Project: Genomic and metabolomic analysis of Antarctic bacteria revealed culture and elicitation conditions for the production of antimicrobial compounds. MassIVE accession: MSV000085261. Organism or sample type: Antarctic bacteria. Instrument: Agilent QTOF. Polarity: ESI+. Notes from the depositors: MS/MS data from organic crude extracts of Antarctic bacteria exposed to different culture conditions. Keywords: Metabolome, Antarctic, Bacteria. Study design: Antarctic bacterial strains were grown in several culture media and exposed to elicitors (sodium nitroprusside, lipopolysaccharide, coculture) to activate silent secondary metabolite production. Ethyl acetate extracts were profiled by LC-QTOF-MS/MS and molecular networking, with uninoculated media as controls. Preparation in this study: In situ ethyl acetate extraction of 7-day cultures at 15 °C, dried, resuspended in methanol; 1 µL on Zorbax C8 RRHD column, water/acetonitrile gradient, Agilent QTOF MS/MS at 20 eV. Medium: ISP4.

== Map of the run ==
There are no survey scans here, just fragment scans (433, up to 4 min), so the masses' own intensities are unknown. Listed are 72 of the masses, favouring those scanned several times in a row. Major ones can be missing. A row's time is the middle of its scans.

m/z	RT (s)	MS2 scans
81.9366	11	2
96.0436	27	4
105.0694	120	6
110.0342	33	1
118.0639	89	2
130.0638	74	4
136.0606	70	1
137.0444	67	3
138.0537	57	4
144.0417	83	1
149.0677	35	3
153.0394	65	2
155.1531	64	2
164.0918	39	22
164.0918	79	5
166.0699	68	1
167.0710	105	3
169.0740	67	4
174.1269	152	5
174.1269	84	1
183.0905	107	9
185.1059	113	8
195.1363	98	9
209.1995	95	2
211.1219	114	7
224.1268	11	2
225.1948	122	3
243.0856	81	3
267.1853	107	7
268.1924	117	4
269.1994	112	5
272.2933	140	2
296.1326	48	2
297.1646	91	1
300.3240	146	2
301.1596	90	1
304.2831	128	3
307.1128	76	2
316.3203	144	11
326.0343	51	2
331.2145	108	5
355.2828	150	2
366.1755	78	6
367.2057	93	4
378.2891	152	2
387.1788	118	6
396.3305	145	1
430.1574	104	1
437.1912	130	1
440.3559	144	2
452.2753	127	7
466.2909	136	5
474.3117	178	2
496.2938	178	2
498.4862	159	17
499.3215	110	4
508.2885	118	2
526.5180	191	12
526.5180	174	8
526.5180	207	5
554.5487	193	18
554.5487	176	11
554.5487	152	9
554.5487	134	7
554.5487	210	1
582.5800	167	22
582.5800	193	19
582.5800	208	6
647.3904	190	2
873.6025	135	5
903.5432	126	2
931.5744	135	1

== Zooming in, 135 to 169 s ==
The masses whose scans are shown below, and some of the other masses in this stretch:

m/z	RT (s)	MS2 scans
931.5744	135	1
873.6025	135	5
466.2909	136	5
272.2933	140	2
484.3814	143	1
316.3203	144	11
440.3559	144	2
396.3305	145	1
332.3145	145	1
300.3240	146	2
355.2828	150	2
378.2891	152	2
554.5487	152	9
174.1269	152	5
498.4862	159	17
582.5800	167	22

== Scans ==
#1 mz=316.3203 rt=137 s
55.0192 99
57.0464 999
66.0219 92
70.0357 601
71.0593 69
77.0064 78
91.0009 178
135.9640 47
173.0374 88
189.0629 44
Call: The ion is C19H42NO2+. A better scan would help confirm this. Some main peaks are unassigned, so the spectrum may be mixed.

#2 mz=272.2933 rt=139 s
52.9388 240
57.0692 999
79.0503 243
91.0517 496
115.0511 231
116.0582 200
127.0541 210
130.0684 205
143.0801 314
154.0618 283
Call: Best ion formula, uncertain: C17H38NO+. A better scan would help confirm this. Some main peaks are unassigned, so the spectrum may be mixed.

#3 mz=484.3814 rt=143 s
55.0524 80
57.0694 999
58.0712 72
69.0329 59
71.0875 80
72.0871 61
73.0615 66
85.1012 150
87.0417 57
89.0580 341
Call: Ion C24H54NO8+, likely [M+NH4]+ of C24H50O8; structure open. Likely class: Organooxygen compounds. A better scan would help confirm this.
Annotated peaks:
- 57.0694 C4H9+
- 69.0329 C4H5O+
- 85.1012 C6H13+
- 89.0580 C4H9O2+
Chance of each structure for C24H50O8 [M+NH4]+:
- 0.39 CCCCCCCCCCOCCOCCOCCOCCOCCOCCOCCO
- 0.61 not listed

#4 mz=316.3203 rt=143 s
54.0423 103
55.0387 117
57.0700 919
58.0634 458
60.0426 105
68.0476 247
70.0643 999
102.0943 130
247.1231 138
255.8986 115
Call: Ion C19H42NO2+, likely [M+H]+ of C19H41NO2; structure open.
Annotated peaks:
- 57.0700 C4H9+
- 58.0634 C3H8N+
- 60.0426 C2H6NO+
- 68.0476 C4H6N+
- 70.0643 C4H8N+

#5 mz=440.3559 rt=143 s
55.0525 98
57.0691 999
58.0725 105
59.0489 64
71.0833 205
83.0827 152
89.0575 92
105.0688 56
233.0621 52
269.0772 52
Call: [M+NH4]+ of C22H46O7; a weak lead is CCCCCCCCCCOCCOCCOCCOCCOCCOCCO or something close to it. A better scan would help confirm this.
Annotated peaks:
- 55.0525 C4H7+
- 57.0691 C4H9+
- 59.0489 C3H7O+
- 105.0688 C8H9+

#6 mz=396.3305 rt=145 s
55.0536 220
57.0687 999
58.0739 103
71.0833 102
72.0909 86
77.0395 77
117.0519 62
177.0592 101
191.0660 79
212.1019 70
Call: Ion C20H46NO6+, likely [M+NH4]+ of C20H42O6; structure open. Likely class: Organooxygen compounds. A better scan would help confirm this.
Annotated peaks:
- 55.0536 C4H7+
- 57.0687 C4H9+
- 77.0395 C6H5+

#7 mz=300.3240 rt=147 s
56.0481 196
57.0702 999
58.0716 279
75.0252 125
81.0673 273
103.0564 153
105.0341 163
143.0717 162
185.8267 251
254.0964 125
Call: Best ion formula, uncertain: C19H42NO+. A better scan would help confirm this.

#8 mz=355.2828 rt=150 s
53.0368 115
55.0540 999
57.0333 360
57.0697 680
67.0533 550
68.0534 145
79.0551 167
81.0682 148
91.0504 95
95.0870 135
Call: Ion C21H39O4+, likely [M+H]+ of C21H38O4; structure open.
Annotated peaks:
- 53.0368 C4H5+
- 55.0540 C4H7+
- 57.0333 C3H5O+
- 57.0697 C4H9+
- 67.0533 C5H7+
- 79.0551 C6H7+
- 81.0682 C6H9+

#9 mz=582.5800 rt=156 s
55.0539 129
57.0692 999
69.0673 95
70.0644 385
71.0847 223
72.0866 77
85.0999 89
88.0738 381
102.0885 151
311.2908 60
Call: Tentative formulas, best first: C37H76NO3+, score 0.75. If right, neutral C37H75NO3, [M+H]+. If C37H76NO3+: assigned product ions: 311.2908 C20H39O2+, 88.0738 C4H10NO+, 85.0999 C6H13+, 71.0847 C5H11+, 70.0644 C4H8N+, 57.0692 C4H9+, 55.0539 C4H7+. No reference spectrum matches.

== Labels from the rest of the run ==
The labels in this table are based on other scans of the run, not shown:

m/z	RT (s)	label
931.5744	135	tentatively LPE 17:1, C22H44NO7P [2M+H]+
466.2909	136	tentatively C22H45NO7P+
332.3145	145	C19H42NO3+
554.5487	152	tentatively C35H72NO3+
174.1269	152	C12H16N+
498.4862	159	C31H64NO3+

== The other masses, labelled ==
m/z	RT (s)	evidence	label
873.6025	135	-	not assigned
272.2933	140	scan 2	tentatively C17H38NO+ (the spectrum may be mixed)
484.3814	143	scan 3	probably C24H50O8 [M+NH4]+
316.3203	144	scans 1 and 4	probably C19H41NO2 [M+H]+
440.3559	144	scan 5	tentatively CCCCCCCCCCOCCOCCOCCOCCOCCOCCO or an isomer, C22H46O7 [M+NH4]+, usually a lab contaminant
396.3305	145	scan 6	probably C20H42O6 [M+NH4]+
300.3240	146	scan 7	tentatively C19H42NO+
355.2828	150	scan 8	probably C21H38O4 [M+H]+
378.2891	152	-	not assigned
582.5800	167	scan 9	not assigned